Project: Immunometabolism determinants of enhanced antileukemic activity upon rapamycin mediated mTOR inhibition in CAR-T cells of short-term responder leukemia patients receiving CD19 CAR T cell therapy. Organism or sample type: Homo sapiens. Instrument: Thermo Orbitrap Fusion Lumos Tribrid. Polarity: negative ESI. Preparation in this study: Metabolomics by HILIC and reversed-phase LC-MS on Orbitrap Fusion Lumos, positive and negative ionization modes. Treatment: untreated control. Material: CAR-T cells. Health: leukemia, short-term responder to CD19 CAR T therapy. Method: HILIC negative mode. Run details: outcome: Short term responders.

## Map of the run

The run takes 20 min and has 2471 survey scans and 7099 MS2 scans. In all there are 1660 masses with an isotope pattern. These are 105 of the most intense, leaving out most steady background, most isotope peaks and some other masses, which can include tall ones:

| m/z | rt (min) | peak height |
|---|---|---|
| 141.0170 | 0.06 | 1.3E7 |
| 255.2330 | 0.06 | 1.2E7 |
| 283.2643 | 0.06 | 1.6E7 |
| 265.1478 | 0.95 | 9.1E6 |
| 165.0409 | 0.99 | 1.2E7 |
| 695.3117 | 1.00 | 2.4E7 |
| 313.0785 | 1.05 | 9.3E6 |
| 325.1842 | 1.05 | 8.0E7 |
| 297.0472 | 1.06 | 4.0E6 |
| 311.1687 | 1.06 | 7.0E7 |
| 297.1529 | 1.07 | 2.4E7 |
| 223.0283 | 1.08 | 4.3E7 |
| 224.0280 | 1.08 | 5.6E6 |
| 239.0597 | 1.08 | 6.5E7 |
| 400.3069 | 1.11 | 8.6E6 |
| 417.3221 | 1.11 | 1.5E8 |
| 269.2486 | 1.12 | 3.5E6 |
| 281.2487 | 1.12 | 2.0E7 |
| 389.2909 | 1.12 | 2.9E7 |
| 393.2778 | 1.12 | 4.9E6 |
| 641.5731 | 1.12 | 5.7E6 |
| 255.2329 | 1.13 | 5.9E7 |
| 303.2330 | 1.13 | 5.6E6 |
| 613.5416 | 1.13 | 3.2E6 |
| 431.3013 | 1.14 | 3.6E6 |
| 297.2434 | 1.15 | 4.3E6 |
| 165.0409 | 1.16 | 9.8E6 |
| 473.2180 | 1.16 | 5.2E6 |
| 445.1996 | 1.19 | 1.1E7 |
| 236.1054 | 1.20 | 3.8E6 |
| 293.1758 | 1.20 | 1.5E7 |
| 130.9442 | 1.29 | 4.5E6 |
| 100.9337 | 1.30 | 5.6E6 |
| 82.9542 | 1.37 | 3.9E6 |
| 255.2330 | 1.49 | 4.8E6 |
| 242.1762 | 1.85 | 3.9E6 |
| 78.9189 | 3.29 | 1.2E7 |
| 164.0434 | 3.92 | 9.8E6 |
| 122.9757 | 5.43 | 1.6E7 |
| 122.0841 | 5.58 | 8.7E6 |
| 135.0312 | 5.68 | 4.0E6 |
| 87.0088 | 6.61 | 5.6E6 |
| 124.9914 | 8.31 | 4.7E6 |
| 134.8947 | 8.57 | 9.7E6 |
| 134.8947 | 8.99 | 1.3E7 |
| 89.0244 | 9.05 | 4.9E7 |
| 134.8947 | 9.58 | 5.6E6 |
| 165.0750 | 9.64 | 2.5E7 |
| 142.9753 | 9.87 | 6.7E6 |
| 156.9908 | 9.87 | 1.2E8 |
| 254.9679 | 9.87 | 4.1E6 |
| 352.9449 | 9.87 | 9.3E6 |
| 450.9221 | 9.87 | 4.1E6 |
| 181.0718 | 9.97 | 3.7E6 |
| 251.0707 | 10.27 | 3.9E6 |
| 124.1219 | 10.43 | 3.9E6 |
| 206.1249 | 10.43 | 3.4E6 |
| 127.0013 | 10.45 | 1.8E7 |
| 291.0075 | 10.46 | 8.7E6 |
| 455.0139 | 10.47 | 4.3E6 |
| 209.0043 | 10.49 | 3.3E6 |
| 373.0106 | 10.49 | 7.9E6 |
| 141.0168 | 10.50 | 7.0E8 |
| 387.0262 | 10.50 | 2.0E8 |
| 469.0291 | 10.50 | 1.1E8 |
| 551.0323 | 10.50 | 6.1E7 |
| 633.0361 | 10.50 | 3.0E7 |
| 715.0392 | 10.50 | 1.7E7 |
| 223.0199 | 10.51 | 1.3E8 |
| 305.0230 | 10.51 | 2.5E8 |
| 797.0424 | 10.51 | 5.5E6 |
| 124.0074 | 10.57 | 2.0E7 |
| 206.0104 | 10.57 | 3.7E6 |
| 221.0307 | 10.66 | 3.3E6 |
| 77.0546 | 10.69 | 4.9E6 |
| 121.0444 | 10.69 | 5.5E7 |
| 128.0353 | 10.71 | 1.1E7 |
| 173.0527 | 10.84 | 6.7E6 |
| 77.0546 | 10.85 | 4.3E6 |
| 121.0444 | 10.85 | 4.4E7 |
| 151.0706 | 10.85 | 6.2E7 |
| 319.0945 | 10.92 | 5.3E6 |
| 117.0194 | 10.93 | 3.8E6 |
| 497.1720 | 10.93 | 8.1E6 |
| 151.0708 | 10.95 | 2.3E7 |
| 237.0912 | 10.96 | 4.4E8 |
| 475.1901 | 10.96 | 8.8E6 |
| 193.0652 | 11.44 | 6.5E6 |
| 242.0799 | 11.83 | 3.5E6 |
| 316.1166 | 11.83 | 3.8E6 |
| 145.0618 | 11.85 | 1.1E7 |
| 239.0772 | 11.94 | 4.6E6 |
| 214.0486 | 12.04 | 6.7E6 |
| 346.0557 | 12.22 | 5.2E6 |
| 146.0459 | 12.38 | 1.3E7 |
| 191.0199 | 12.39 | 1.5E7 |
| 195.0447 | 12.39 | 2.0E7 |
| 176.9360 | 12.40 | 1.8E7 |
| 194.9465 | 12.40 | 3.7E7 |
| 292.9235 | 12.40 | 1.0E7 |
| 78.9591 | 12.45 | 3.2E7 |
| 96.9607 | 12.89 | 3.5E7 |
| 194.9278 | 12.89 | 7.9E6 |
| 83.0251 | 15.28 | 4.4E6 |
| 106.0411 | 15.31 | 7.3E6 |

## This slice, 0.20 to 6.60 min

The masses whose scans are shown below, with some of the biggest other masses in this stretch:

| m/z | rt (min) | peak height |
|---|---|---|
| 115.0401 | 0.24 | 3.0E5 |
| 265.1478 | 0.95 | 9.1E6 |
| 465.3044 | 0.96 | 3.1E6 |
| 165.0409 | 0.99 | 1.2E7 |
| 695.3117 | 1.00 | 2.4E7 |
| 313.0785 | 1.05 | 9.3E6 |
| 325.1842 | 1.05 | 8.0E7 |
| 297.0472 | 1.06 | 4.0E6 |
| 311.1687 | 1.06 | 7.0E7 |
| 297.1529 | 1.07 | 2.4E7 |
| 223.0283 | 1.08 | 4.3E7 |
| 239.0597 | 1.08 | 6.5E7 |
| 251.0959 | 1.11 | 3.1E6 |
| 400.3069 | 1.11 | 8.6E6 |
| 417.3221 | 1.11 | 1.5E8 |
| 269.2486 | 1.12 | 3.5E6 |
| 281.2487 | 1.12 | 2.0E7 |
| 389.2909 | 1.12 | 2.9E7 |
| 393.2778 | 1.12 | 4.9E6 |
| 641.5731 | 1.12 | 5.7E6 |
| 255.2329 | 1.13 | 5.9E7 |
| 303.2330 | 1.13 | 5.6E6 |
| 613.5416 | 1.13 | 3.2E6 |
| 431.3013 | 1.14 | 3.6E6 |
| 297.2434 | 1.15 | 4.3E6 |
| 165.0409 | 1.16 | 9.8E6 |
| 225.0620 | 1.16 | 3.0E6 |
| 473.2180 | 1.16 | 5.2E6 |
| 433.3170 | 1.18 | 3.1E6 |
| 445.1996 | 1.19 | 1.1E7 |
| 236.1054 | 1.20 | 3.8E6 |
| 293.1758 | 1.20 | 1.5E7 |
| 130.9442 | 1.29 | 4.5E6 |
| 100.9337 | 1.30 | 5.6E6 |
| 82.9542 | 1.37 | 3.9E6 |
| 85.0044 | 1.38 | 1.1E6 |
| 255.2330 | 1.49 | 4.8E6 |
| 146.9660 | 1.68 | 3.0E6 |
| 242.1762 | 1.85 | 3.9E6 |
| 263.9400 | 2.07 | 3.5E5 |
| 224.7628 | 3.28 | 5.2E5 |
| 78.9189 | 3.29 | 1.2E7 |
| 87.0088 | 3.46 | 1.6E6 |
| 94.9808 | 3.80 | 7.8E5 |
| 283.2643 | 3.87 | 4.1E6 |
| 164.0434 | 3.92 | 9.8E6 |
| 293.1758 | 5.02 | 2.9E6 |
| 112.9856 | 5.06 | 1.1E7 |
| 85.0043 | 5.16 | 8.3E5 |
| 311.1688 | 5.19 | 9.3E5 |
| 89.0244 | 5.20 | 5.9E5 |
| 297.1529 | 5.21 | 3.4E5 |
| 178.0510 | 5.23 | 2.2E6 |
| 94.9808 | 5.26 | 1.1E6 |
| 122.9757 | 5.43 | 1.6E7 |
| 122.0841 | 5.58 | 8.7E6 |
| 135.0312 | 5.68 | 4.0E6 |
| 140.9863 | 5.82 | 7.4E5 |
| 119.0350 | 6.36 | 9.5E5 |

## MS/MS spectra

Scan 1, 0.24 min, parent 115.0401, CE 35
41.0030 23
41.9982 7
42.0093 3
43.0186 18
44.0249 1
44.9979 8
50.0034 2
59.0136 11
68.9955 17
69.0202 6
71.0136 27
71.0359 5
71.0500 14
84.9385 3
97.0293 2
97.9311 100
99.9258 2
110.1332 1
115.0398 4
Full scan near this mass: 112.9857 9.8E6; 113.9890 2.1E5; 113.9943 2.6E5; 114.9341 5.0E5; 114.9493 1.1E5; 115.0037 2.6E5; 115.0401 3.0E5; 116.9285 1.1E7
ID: Composition C5H7O3-; not identified further. The spectrum may be mixed.

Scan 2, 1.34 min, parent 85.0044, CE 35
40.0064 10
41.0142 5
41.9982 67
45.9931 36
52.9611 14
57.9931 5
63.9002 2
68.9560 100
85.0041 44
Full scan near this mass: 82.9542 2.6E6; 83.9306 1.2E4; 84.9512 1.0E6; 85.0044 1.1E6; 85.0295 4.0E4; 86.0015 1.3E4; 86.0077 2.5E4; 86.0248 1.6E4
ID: Composition C2HN2O2-; not identified further.

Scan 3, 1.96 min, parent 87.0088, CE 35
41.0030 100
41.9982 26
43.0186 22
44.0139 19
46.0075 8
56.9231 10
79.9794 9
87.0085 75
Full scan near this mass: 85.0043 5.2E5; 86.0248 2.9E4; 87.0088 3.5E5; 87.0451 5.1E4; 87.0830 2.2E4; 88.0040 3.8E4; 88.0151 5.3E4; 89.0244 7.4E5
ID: Neutral losses: CO2 to 43.0186, CH2O2 to 41.0030. Fragments with one fitting formula: 43.0186 C2H3O-, 41.0030 C2HO-. No confident formula. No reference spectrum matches.

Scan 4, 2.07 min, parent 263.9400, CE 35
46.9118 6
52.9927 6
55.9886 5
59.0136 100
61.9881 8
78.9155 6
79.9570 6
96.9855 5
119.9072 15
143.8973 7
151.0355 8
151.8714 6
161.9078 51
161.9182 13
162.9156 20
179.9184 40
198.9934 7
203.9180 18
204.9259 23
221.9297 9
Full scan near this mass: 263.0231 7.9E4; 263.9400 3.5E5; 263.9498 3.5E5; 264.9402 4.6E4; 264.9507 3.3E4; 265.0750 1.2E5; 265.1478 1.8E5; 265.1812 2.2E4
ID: Reads as inorganic or metal-containing ion. The spectrum may be mixed.

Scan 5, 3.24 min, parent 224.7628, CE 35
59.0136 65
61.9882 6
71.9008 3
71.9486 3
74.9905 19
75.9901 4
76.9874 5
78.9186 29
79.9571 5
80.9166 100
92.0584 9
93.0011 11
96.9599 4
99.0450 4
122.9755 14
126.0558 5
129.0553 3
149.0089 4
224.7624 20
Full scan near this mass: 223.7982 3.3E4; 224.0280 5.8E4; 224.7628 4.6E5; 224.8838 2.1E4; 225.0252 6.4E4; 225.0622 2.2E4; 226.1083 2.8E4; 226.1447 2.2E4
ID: No confident formula. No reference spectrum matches.

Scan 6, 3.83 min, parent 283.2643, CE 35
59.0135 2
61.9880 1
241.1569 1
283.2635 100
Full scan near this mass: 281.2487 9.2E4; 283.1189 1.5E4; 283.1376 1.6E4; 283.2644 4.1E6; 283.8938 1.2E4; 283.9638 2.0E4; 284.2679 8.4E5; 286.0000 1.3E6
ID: Composition C18H35O2-; not identified further.
Peak formulas, by exact mass: 283.2635 precursor; 59.0135 C2H3O2-

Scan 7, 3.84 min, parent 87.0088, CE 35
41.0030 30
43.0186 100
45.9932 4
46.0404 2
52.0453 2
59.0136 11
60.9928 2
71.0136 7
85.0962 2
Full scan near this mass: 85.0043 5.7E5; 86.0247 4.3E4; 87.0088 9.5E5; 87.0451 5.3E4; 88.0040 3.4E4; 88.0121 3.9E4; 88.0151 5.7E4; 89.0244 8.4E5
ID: Composition C3H3O3-; not identified further.
Peak formulas, by exact mass: 59.0136 C2H3O2-; 43.0186 C2H3O-; 41.0030 C2HO-

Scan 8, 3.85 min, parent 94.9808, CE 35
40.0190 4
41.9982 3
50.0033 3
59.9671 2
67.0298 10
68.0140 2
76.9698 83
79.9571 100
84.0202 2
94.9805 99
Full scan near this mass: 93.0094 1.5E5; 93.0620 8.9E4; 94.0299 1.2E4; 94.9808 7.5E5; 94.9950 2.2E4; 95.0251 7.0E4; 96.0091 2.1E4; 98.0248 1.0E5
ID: Composition CH3O3S-; not identified further. May be an in-source fragment.
Peak formulas, by exact mass: 94.9805 precursor; 76.9698 CHO2S-

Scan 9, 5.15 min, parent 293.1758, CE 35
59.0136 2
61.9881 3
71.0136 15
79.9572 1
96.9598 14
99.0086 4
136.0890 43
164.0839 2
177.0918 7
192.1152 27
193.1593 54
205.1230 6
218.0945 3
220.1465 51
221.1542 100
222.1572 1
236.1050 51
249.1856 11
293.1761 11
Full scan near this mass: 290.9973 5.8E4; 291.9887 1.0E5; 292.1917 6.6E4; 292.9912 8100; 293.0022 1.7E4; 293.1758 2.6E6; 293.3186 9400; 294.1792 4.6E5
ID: Precursor ion composition C17H25O4-; no structure assigned.
Peak formulas, by exact mass: 293.1761 precursor; 249.1856 C16H25O2-; 236.1050 C13H16O4-•; 221.1542 C14H21O2-; 220.1465 C14H20O2-•; 205.1230 C13H17O2-; 193.1593 C13H21O-; 192.1152 C12H16O2-•; 177.0918 C11H13O2-; 136.0890 C9H12O-•; 71.0136 C3H3O2-

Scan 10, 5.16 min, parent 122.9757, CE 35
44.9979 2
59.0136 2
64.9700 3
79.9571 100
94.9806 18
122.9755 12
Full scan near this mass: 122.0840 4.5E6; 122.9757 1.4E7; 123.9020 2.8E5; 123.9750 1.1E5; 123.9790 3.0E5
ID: Ion C2H3O4S-, likely [M-H]- of C2H4O4S; structure open.
Candidates for C2H4O4S [M-H]-, with the chance of each: Sulfoacetaldehyde, O=CCS(=O)(=O)O, p=0.48; oxirane-2-sulfonic acid, O=S(=O)(O)C1CO1, p=0.04; none of these, p=0.48
Peak formulas, by exact mass: 122.9755 precursor; 94.9806 CH3O3S-

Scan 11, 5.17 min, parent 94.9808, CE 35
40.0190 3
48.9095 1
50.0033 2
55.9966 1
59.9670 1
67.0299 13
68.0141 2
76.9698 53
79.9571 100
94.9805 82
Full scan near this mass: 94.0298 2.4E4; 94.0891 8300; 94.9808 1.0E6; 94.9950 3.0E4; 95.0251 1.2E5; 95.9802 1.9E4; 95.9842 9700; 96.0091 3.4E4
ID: Composition CH3O3S-; not identified further. May be an in-source fragment.
Peak formulas, by exact mass: 94.9805 precursor; 76.9698 CHO2S-

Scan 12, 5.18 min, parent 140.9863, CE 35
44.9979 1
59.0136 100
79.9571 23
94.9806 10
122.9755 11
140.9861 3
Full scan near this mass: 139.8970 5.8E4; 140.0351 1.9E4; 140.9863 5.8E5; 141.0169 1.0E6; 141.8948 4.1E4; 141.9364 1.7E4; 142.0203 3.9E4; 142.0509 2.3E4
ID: Composition C2H5O5S-; not identified further.
Peak formulas, by exact mass: 140.9861 precursor; 122.9755 C2H3O4S-; 94.9806 CH3O3S-; 59.0136 C2H3O2-

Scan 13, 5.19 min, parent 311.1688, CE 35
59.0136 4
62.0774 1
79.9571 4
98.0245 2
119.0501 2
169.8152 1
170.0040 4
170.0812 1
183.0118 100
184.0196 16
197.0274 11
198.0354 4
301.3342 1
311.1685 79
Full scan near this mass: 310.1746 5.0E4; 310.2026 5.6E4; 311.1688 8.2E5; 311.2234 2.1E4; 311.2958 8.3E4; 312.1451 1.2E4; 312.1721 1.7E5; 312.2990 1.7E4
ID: Ion C17H27O3S-, likely [M-H]- of C17H28O3S; structure open. Class: Benzene and substituted derivatives.
Candidates for C17H28O3S [M-H]-, with the chance of each: 4-undecan-3-ylbenzenesulfonic acid, CCCCCCCCC(CC)c1ccc(S(=O)(=O)O)cc1, p=0.13; 4-undecan-6-ylbenzenesulfonic acid, CCCCCC(CCCCC)c1ccc(S(=O)(=O)O)cc1, p=0.11; C11-LAS, CCCCCCC(CCCC)c1ccc(S(=O)(=O)O)cc1, p=0.07; 4-undecan-2-ylbenzenesulfonic acid, CCCCCCCCCC(C)c1ccc(S(=O)(=O)O)cc1, p=0.07; none of these, p=0.62
Peak formulas, by exact mass: 311.1685 precursor; 197.0274 C9H9O3S-; 184.0196 C8H8O3S-•; 183.0118 C8H7O3S-

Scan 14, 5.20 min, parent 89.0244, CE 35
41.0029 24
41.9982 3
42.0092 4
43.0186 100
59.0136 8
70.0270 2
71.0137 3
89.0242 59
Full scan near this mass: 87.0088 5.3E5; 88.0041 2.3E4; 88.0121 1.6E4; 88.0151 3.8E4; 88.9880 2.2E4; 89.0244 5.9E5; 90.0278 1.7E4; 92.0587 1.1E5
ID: Composition C3H5O3-; not identified further.
Peak formulas, by exact mass: 89.0242 precursor; 59.0136 C2H3O2-; 43.0186 C2H3O-; 41.0029 C2HO-

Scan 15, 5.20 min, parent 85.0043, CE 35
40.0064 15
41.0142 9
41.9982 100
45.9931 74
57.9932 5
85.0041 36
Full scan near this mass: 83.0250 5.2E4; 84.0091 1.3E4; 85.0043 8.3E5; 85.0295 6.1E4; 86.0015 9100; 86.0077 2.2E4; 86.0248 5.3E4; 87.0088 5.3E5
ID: Composition C2HN2O2-; not identified further.
Peak formulas, by exact mass: 85.0041 precursor; 57.9932 CNO2-; 41.9982 CNO-

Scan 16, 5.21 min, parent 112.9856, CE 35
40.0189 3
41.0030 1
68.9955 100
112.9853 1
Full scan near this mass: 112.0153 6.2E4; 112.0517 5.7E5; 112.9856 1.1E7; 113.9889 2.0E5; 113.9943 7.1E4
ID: Ion C2F3O2-, likely [M-H]- of C2HF3O2; structure open.
Candidates for C2HF3O2 [M-H]-, with the chance of each: Trifluoroacetic acid, O=C(O)C(F)(F)F, p=0.52; none of these, p=0.48
Peak formulas, by exact mass: 112.9853 precursor; 68.9955 CF3-

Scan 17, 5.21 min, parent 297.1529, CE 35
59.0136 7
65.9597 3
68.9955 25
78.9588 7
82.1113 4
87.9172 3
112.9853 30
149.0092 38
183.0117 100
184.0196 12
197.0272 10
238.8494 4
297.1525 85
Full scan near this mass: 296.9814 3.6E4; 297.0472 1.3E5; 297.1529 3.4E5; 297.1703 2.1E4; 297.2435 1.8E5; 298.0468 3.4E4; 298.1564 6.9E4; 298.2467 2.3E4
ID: Ion C16H25O3S-, likely [M-H]- of C16H26O3S; structure open. Class: Benzene and substituted derivatives.
Peak formulas, by exact mass: 297.1525 precursor; 197.0272 C9H9O3S-; 184.0196 C8H8O3S-•; 183.0117 C8H7O3S-; 59.0136 C2H3O2-

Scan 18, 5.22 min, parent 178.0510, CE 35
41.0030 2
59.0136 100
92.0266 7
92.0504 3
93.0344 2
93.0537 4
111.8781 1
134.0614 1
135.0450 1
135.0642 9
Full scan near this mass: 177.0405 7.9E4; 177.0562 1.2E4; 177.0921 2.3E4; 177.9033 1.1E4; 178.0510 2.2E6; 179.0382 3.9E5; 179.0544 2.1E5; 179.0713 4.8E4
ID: Ion C9H8NO3-, likely [M-H]- of C9H9NO3; structure open.
Candidates for C9H9NO3 [M-H]-, with the chance of each: Hippuric acid, O=C(O)CNC(=O)c1ccccc1, p=0.15; N-acetyl-N-hydroxybenzamide, CC(=O)N(O)C(=O)c1ccccc1, p=0.04; none of these, p=0.81
Peak formulas, by exact mass: 59.0136 C2H3O2-

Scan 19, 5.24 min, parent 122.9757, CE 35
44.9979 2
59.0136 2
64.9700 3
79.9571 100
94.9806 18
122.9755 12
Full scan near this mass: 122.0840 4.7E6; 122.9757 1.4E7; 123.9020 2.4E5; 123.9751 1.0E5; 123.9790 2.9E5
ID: Ion C2H3O4S-, likely [M-H]- of C2H4O4S; structure open.
Candidates for C2H4O4S [M-H]-, with the chance of each: Sulfoacetaldehyde, O=CCS(=O)(=O)O, p=0.48; oxirane-2-sulfonic acid, O=S(=O)(O)C1CO1, p=0.04; none of these, p=0.48
Peak formulas, by exact mass: 122.9755 precursor; 94.9806 CH3O3S-

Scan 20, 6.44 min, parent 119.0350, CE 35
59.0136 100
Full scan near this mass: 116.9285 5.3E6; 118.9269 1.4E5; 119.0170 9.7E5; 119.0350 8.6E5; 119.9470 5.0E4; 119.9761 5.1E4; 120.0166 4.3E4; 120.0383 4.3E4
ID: Composition C4H7O4-; not identified further. This ion alone may not settle the call. The spectrum may be mixed.
Peak formulas, by exact mass: 59.0136 C2H3O2-

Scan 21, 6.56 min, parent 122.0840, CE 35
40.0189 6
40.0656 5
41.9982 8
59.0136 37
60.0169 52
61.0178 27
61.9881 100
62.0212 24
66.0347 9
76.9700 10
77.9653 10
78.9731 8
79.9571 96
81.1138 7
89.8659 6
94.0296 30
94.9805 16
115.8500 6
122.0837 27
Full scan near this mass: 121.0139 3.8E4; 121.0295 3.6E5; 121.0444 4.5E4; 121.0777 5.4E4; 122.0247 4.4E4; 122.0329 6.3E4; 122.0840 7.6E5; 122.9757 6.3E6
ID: Fragments with one fitting formula: 66.0347 C4H4N-. No confident formula. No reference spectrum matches.

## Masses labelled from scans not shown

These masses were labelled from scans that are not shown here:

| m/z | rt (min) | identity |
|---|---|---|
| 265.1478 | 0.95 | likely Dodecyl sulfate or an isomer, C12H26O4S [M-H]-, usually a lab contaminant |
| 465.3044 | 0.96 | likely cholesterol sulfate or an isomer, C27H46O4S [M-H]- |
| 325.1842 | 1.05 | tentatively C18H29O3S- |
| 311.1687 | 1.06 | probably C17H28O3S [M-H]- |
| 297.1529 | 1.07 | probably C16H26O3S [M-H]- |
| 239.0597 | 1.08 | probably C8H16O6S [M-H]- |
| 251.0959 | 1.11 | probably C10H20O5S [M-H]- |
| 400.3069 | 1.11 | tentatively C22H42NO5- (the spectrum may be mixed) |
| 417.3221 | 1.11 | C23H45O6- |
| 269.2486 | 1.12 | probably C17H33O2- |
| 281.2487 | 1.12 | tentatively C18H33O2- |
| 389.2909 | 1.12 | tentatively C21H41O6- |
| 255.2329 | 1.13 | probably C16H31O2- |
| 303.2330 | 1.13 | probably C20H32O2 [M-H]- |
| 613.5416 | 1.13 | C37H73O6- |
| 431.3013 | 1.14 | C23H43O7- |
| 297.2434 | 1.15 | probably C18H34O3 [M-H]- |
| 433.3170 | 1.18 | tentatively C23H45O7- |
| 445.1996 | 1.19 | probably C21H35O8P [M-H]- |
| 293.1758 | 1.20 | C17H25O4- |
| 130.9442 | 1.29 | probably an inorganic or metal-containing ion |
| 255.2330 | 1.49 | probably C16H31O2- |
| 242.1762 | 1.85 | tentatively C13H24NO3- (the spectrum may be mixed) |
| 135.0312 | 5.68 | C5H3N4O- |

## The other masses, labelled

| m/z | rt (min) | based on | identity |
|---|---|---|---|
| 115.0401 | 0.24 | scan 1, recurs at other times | probably C5H7O3- (the spectrum may be mixed) (perhaps background, or a peak's tail) |
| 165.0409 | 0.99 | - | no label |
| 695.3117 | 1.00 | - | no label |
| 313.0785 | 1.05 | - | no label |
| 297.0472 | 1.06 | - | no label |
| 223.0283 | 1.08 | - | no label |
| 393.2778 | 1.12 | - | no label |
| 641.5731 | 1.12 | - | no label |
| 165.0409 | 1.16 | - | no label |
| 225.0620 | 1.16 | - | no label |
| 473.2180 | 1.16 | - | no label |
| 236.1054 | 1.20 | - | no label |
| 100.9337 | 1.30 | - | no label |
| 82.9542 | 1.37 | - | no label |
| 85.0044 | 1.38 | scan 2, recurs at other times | probably C2HN2O2- (perhaps background, or a peak's tail) |
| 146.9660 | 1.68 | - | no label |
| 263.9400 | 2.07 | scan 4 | probably an inorganic or metal-containing ion |
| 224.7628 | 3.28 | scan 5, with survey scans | probably an isotope peak of 222.7648 |
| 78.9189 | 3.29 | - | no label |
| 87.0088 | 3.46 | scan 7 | C3H3O3- |
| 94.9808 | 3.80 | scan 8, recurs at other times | probably CH3O3S- (perhaps background, or a peak's tail) |
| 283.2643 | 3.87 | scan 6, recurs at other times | C18H35O2- (perhaps background, or a peak's tail) |
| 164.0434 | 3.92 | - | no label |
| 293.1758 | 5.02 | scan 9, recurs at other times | C17H25O4- (perhaps background, or a peak's tail) |
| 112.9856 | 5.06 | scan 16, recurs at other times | probably C2HF3O2 [M-H]- (perhaps background, or a peak's tail) |
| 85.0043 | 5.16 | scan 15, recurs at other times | C2HN2O2- (perhaps background, or a peak's tail) |
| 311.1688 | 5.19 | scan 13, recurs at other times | probably C17H28O3S [M-H]- (perhaps background, or a peak's tail) |
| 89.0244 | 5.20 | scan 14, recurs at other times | C3H5O3- (perhaps background, or a peak's tail) |
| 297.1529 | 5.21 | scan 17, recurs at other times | probably C16H26O3S [M-H]- (perhaps background, or a peak's tail) |
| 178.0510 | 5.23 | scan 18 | probably C9H9NO3 [M-H]- |
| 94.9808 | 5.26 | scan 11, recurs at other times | probably CH3O3S- (perhaps background, or a peak's tail) |
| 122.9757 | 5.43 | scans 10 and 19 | probably C2H4O4S [M-H]- |
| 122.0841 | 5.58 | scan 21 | no label |
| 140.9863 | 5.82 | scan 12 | C2H5O5S- |
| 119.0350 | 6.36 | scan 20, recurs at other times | probably C4H7O4- (the spectrum may be mixed) (perhaps background, or a peak's tail) |